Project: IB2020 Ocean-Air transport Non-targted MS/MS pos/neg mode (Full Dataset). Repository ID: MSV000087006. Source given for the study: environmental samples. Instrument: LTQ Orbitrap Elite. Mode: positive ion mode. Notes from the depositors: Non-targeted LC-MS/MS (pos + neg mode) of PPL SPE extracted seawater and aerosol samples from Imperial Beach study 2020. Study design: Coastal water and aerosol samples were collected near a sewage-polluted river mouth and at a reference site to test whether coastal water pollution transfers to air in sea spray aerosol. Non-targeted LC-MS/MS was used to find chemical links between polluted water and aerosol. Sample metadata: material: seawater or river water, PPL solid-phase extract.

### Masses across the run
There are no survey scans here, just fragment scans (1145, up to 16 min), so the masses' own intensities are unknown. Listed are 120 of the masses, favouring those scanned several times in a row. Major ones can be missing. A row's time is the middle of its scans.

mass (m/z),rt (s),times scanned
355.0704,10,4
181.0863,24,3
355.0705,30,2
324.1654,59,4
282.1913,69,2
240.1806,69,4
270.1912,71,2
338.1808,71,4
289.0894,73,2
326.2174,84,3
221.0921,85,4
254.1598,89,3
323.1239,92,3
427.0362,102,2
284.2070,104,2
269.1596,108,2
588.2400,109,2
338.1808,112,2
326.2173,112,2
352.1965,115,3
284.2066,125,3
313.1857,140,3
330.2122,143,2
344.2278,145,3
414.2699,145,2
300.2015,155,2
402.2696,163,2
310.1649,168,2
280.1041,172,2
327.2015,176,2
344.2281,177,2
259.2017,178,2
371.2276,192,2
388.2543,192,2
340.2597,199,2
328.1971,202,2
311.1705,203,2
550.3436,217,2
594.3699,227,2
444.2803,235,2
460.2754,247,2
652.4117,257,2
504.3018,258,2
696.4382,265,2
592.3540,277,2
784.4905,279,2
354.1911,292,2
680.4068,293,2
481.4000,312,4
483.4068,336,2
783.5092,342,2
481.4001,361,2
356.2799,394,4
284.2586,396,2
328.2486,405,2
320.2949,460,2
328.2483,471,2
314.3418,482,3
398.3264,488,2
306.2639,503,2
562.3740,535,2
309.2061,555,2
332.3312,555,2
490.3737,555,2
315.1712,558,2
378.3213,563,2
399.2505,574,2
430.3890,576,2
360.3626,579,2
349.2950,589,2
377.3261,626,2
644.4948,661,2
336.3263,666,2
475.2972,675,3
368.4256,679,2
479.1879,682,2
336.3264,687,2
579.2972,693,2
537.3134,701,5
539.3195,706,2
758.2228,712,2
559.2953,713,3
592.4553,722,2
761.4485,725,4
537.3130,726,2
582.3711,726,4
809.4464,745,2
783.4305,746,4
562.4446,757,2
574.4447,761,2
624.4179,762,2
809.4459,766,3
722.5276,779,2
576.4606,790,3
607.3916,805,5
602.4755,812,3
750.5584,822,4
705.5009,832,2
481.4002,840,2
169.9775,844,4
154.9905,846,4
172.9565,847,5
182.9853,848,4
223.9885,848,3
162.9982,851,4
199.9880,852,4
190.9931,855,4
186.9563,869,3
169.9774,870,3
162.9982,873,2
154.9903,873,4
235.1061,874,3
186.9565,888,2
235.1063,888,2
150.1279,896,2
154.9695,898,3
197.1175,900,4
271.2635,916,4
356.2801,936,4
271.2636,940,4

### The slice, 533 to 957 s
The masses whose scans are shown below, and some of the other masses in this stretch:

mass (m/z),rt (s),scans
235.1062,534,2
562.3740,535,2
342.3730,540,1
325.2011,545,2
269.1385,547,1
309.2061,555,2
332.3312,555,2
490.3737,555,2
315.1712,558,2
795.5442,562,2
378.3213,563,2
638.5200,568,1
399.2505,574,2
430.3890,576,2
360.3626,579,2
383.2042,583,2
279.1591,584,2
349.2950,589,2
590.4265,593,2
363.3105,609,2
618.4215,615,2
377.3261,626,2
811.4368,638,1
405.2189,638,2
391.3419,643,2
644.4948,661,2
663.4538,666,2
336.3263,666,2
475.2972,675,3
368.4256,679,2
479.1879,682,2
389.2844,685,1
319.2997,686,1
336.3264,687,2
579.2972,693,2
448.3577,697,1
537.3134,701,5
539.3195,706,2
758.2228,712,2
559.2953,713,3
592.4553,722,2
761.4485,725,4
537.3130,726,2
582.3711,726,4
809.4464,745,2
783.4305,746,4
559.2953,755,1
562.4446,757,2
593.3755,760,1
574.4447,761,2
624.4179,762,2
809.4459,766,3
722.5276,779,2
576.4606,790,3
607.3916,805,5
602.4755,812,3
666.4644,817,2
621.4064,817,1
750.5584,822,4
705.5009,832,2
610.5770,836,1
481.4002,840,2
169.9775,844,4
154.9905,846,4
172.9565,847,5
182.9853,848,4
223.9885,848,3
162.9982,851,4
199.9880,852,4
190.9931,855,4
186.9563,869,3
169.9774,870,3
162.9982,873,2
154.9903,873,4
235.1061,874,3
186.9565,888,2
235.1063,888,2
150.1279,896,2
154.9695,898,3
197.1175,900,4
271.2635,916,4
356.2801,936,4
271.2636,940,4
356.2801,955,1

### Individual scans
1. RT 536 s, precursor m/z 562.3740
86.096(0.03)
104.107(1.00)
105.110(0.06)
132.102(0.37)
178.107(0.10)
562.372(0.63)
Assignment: [M+H]+ of C32H51NO7; a weak lead is LDGCC 22:6, CCC=CCC=CCC=CCC=CCC=CCC=CCCC(=O)OCC(O)COC(OCC[N+](C)(C)C)C(=O)[O-] or something close to it. (p = 0.66)

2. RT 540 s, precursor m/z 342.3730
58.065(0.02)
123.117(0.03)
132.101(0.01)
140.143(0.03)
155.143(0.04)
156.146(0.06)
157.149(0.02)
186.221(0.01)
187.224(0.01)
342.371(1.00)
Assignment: Best ion formula, uncertain: C22H48NO+. This spectrum alone may not be enough to confirm it. (p = 0.65).
Ranked candidates for C22H48NO [M]+:
- 12% CCCCCCCCCC[N+](C)(C)CCCCCCCCCCO (in silico)
- 88% other

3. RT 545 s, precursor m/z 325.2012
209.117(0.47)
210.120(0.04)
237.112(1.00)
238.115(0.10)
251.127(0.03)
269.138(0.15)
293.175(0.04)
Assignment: Mass differences fit C4H8 to 269.138. C18H29O5+; most likely C18H28O5 as [M+H]+. No structure assigned. (p = 0.82)

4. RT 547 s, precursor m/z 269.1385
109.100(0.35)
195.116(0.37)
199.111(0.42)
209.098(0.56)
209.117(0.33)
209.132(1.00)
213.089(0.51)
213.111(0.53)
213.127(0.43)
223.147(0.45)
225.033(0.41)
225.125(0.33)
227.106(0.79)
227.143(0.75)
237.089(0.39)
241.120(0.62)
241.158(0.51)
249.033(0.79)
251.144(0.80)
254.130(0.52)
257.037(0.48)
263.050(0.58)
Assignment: Mass differences fit C2H4O2 to 209.117. The ion is C14H21O5+. A better scan would help confirm this.

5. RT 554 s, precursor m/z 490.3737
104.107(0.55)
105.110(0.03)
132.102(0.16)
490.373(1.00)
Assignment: Likely LDGCC 16:0, CCCCCCCCCCCCCCCC(=O)OCC(O)COC(OCC[N+](C)(C)C)C(=O)[O-] or a close isomer (C26H51NO7, [M+H]+). (p = 0.84)

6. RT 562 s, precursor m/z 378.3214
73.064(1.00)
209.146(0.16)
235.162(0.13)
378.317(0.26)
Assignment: Best ion formula, uncertain: C20H44NO5+. (p = 0.52)

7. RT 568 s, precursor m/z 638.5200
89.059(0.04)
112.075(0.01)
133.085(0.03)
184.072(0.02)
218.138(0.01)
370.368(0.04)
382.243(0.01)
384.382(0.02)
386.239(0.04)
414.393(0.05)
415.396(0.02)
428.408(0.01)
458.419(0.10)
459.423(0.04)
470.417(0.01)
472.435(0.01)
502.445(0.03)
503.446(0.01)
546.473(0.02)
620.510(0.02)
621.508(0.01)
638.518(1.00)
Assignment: Best ion formula, uncertain: C34H72NO9+. This spectrum alone may not be enough to confirm it. (p = 0.52)

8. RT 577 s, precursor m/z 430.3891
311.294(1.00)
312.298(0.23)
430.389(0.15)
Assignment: [M]+ of C25H52NO4; a weak lead is bis(2-hydroxyethyl)-methyl-(2-octadecanoyloxyethyl)azanium, CCCCCCCCCCCCCCCCCC(=O)OCC[N+](C)(CCO)CCO or something close to it. (p = 0.62)

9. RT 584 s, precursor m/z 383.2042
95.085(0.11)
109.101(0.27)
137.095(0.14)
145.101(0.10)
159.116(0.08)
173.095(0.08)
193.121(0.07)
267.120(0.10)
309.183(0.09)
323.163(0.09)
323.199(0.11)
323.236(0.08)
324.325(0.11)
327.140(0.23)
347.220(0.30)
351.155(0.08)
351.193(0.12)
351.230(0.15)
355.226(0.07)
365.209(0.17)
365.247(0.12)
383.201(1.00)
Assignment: Mass differences fit C4H8 to 327.140. Best ion formula, uncertain: C18H32NaO7+. A better scan would help confirm this. (p = 0.87)

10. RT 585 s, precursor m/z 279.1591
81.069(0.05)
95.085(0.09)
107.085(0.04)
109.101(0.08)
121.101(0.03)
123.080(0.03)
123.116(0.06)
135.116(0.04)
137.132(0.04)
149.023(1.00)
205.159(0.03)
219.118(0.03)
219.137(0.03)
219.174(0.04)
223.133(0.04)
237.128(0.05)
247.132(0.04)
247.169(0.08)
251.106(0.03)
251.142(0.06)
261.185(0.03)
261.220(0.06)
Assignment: C16H23O4+; most likely C16H22O4 as [M+H]+. No structure assigned. (p = 0.85).
Ranked candidates for C16H22O4 [M+H]+:
- 17% Dibutyl phthalate, CCCCOC(=O)c1ccccc1C(=O)OCCCC
- 7% Diisobutyl phthalate, CC(C)COC(=O)c1ccccc1C(=O)OCC(C)C
- 4% Octyl hydrogen phthalate, CCCCCCCCOC(=O)c1ccccc1C(=O)O
- 3% MEHP, CCCCC(CC)COC(=O)c1ccccc1C(=O)O
- 69% other

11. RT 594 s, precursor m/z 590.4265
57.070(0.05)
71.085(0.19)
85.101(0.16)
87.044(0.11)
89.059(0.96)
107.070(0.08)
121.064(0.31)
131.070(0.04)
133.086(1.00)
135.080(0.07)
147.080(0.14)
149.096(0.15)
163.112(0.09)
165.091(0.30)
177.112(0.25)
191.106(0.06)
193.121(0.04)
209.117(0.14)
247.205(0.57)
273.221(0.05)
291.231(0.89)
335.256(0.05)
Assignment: [M+NH4]+ of C31H56O9; a weak lead is CCCCCCCCCc1ccc(OCCOCCOCCOCCOCCOCCOCCOCCO)cc1 or something close to it. (p = 0.52). Likely class: Phenol ethers.
Ranked candidates for C31H56O9 [M+NH4]+:
- 30% CCCCCCCCCc1ccc(OCCOCCOCCOCCOCCOCCOCCOCCO)cc1
- 20% CCCCCCC(C)(C)c1ccc(OCCOCCOCCOCCOCCOCCOCCOCCO)cc1
- 50% other

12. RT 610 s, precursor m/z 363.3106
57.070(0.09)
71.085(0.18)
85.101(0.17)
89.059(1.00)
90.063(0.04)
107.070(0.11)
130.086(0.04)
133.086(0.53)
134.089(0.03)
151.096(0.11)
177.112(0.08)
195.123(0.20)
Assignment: [M+H]+ of C20H42O5; a weak lead is 3,6,9,12-Tetraoxatetracosan-1-ol, CCCCCCCCCCCCOCCOCCOCCOCCO or something close to it. (p = 0.66)

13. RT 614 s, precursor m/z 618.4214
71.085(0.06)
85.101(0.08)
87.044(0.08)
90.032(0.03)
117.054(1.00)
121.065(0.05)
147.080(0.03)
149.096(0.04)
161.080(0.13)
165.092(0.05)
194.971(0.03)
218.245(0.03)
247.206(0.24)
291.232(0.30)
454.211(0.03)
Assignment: [M+NH4]+ of C32H56O10; a weak lead is CCCCCCCCCc1ccc(OCCOCCOCCOCCOCCOCCOCCOCC(=O)OC)cc1 or something close to it. (p = 0.52).
Ranked candidates for C32H56O10 [M+NH4]+:
- 35% CCCCCCCCCc1ccc(OCCOCCOCCOCCOCCOCCOCCOCC(=O)OC)cc1
- 7% CCCCCCCCCc1ccc(OCCOCCOCCOCCOCCOCCOCCOCCC(=O)O)cc1
- 58% other

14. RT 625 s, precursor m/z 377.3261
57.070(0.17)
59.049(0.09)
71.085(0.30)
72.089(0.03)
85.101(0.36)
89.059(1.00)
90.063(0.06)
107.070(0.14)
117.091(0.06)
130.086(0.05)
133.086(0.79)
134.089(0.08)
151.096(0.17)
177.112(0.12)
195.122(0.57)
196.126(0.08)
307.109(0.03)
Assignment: [M+H]+ of C21H44O5; a weak lead is 2-[2-[2-(2-tridecoxyethoxy)ethoxy]ethoxy]ethanol, CCCCCCCCCCCCCOCCOCCOCCOCCO or something close to it. (p = 0.57) Likely class: Organooxygen compounds.

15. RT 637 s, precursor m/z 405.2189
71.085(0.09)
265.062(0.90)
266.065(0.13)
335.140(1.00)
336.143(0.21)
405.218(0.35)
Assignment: C23H34O4P+; most likely C23H33O4P as [M+H]+. No structure assigned. (p = 0.87). Likely class: Organic phosphoric acids and derivatives.
Ranked candidates for C23H33O4P [M+H]+:
- 17% CCC(C)(C)c1ccc(OP(=O)(OC)Oc2ccc(C(C)(C)CC)cc2)cc1 (in silico)
- 83% other

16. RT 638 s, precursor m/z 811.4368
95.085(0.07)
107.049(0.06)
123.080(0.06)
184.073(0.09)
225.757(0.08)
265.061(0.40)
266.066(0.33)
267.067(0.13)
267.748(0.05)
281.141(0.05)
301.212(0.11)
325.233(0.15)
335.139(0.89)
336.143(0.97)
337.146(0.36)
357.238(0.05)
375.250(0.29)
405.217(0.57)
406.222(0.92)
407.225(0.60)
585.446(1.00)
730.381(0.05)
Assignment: The ion at 406.222 would be the monomer if this is a proton-bound dimer. Low-mass fragments fit 123.080 C8H11O+, 107.049 C7H7O+, 95.085 C7H11+. Formula: undetermined. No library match.

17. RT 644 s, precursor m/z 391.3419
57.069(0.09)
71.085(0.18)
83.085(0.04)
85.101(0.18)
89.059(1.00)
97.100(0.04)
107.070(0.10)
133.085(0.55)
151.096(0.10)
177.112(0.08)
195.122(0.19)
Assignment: [M+H]+ of C22H46O5; a weak lead is 2-[2-[2-(2-tetradecoxyethoxy)ethoxy]ethoxy]ethanol, CCCCCCCCCCCCCCOCCOCCOCCOCCO or something close to it. (p = 0.65)

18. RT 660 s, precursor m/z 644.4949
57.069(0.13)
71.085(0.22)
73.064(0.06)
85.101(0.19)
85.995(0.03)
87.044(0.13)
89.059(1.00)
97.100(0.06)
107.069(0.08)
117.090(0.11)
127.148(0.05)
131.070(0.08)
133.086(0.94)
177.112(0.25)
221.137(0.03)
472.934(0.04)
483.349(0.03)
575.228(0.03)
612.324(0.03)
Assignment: [M+NH4]+ of C32H66O11; a weak lead is CCCCCCCCCCCCOCCOCCOCCOCCOCCOCCOCCOCCOCCOCCO or something close to it. (p = 0.52)

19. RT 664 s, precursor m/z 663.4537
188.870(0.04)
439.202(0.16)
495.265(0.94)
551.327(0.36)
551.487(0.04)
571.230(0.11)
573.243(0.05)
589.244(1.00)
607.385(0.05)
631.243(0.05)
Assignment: The ion is C42H64O4P+. (p = 0.97)

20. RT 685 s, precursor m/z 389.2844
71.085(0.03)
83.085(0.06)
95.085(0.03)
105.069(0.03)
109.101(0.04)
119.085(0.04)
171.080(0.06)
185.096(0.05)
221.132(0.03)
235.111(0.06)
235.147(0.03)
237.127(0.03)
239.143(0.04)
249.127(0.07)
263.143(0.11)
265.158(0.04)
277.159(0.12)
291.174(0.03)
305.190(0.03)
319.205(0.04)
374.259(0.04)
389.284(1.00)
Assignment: Best ion formula, uncertain: C28H37O+. (p = 0.82).
Ranked candidates for C28H36O [M+H]+:
- 10% CC(C)C(C)C=CC(C)C1CC=C2C3=C(CCC21C)C1(C)C=CC(=O)C=C1C=C3 (in silico)
- 90% other

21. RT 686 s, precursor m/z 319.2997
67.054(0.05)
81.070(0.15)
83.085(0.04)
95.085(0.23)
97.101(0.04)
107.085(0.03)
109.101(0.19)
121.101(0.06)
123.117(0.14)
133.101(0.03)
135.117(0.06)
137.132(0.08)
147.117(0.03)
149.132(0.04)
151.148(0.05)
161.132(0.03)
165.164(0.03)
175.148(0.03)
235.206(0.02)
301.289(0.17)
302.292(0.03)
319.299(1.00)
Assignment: The ion is C22H39O+. (p = 1.00) Likely class: Fatty Acyls.

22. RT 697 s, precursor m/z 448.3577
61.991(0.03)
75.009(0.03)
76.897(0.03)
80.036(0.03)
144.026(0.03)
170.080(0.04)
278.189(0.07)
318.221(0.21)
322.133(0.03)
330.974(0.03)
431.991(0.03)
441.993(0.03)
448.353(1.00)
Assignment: Low-mass fragments fit 170.080 C8H12NO3+. Candidate ion formulas, none certain: C31H46NO+, score 0.40. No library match.

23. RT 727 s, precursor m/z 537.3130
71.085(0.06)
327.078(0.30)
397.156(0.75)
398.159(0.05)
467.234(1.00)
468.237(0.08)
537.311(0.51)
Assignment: Best ion formula, uncertain: C33H46O4P+. (p = 0.81). Likely class: Organic phosphoric acids and derivatives.
Ranked candidates for C33H45O4P [M+H]+:
- 36% tris[4-(2-methylbutan-2-yl)phenyl] phosphate, CCC(C)(C)c1ccc(OP(=O)(Oc2ccc(C(C)(C)CC)cc2)Oc2ccc(C(C)(C)CC)cc2)cc1
- 10% tris[2-(2-methylbutan-2-yl)phenyl] phosphate, CCC(C)(C)c1ccccc1OP(=O)(Oc1ccccc1C(C)(C)CC)Oc1ccccc1C(C)(C)CC
- 4% tris(2-pentylphenyl) phosphate, CCCCCc1ccccc1OP(=O)(Oc1ccccc1CCCCC)Oc1ccccc1CCCCC
- 4% tris(4-pentylphenyl) phosphate, CCCCCc1ccc(OP(=O)(Oc2ccc(CCCCC)cc2)Oc2ccc(CCCCC)cc2)cc1
- 46% other

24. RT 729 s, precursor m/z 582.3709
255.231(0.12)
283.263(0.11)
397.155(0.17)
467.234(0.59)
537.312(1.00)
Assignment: Mass differences fit C2H7N to 537.312. Candidate ion formulas, none certain: C35H53NO4P+, score 0.83. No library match.

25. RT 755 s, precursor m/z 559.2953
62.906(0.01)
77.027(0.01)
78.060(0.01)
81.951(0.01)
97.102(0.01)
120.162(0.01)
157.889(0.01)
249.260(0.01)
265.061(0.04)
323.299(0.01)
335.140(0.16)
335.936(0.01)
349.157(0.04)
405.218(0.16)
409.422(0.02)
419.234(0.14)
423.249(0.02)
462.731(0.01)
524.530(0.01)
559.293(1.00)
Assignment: Best ion formula, uncertain: C33H45NaO4P+. This ion alone may not settle the call. (p = 0.73)

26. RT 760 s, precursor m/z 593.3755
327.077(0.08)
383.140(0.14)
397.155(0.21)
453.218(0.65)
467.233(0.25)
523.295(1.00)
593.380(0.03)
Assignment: Candidate ion formulas, none certain: C37H54O4P+, score 0.47; C27H53N4O10+, score 0.12. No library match.

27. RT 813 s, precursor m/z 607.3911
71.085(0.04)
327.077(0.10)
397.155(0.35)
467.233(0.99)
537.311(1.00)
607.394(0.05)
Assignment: C38H56O4P+; most likely C38H55O4P as [M+H]+. No structure assigned. (p = 0.88).
Ranked candidates for C38H55O4P [M+H]+:
- 10% CCC(C)(C)c1ccc(OP(=O)(Oc2ccccc2)Oc2ccc(C(C)(C)CC)cc2C(C)(C)CC)c(C(C)(C)CC)c1 (in silico)
- 6% CCC(C)(C)c1ccc(OP(=O)(Oc2ccc(C(C)(C)CC)cc2)Oc2ccc(C(C)(C)CC)cc2C(C)(C)CC)cc1 (in silico)
- 84% other

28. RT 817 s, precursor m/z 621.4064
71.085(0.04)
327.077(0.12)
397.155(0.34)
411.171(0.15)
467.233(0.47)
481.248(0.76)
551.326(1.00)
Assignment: Candidate ion formulas, none certain: C39H58O4P+, score 0.37. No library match.

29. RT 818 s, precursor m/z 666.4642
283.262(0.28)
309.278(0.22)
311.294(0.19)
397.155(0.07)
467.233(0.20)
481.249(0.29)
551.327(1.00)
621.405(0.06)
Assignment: Candidate ion formulas, none certain: C41H65NO4P+, score 0.14. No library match.

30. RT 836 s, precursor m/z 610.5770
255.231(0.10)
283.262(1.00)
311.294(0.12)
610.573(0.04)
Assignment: Best ion formula, uncertain: C38H76NO4+. (p = 0.82).
Ranked candidates for C38H76NO4 [M]+:
- 36% bis(2-hexadecanoyloxyethyl)-dimethylazanium, CCCCCCCCCCCCCCCC(=O)OCC[N+](C)(C)CCOC(=O)CCCCCCCCCCCCCCC
- 64% other

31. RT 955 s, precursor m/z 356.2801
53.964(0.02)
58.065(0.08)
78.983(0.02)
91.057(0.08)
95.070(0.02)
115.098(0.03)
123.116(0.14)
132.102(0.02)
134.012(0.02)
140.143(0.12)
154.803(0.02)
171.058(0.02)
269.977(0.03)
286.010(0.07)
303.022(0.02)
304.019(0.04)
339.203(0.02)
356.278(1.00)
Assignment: Low-mass fragments fit 140.143 C9H18N+, 123.116 C9H15+, 115.098 C4H11N4+, 58.065 C3H8N+. Candidate ion formulas, none certain: C20H38NO4+, score 0.29. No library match.

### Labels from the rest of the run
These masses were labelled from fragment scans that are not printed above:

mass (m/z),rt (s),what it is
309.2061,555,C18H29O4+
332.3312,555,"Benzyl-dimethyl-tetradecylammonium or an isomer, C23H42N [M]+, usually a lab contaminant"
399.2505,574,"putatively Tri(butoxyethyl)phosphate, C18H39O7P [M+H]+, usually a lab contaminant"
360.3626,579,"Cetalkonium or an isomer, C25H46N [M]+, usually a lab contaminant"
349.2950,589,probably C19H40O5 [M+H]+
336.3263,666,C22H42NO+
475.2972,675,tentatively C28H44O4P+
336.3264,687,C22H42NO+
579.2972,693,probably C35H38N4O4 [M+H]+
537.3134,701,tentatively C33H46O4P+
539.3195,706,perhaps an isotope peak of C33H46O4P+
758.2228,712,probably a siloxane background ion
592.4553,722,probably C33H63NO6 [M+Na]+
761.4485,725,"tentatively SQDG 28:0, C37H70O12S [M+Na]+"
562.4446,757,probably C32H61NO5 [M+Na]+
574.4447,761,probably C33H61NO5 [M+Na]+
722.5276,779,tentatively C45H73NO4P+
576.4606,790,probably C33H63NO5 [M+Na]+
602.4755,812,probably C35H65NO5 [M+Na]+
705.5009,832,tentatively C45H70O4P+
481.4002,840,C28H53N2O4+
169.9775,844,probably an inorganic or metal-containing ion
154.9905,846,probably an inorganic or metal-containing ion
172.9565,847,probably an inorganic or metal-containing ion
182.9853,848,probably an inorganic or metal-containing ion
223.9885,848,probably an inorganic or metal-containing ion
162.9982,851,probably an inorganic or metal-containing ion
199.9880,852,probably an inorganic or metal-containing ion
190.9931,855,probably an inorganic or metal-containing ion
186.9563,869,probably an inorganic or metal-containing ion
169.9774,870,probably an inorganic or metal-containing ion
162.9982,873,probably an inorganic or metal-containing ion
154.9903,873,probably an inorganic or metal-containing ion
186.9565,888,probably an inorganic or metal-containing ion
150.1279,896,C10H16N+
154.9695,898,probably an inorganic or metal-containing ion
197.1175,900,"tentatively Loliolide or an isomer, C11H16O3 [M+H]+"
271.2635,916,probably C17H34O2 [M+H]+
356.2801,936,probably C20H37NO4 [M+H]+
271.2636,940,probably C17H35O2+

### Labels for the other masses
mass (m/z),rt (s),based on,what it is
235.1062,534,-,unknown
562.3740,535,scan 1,"tentatively LDGCC 22:6 or an isomer, C32H51NO7 [M+H]+"
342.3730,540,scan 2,tentatively C22H48NO+
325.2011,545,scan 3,probably C18H28O5 [M+H]+
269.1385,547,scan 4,probably C14H21O5+
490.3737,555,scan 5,"likely LDGCC 16:0 or an isomer, C26H51NO7 [M+H]+"
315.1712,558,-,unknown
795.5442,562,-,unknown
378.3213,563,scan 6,tentatively C20H44NO5+
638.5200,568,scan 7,tentatively C34H72NO9+
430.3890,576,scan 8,"tentatively bis(2-hydroxyethyl)-methyl-(2-octadecanoyloxyethyl)azanium or an isomer, C25H52NO4 [M]+, usually a lab contaminant"
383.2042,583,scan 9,tentatively C18H32NaO7+
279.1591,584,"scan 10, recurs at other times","probably C16H22O4 [M+H]+ (perhaps background, or a peak's tail)"
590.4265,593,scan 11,"tentatively CCCCCCCCCc1ccc(OCCOCCOCCOCCOCCOCCOCCOCCO)cc1 or an isomer, C31H56O9 [M+NH4]+, usually a lab contaminant"
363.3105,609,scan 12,"tentatively 3,6,9,12-Tetraoxatetracosan-1-ol or an isomer, C20H42O5 [M+H]+, usually a lab contaminant"
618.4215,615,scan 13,"tentatively CCCCCCCCCc1ccc(OCCOCCOCCOCCOCCOCCOCCOCC(=O)OC)cc1 or an isomer, C32H56O10 [M+NH4]+, usually a lab contaminant"
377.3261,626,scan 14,"tentatively 2-[2-[2-(2-tridecoxyethoxy)ethoxy]ethoxy]ethanol or an isomer, C21H44O5 [M+H]+, usually a lab contaminant"
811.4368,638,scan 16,unknown
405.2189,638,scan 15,probably C23H33O4P [M+H]+
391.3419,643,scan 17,"tentatively 2-[2-[2-(2-tetradecoxyethoxy)ethoxy]ethoxy]ethanol or an isomer, C22H46O5 [M+H]+, usually a lab contaminant"
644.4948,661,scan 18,"tentatively CCCCCCCCCCCCOCCOCCOCCOCCOCCOCCOCCOCCOCCOCCO or an isomer, C32H66O11 [M+NH4]+, usually a lab contaminant"
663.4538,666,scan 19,C42H64O4P+
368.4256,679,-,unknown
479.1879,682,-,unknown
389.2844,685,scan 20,tentatively C28H37O+
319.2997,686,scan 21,C22H39O+
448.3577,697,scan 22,unknown
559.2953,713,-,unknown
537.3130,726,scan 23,tentatively C33H46O4P+
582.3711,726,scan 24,unknown
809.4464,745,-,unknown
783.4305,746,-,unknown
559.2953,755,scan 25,tentatively C33H45NaO4P+
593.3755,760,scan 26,unknown
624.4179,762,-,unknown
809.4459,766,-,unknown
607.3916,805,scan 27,probably C38H55O4P [M+H]+
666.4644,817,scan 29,unknown
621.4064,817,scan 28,unknown
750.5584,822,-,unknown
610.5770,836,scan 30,tentatively C38H76NO4+
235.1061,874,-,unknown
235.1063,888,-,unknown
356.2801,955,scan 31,unknown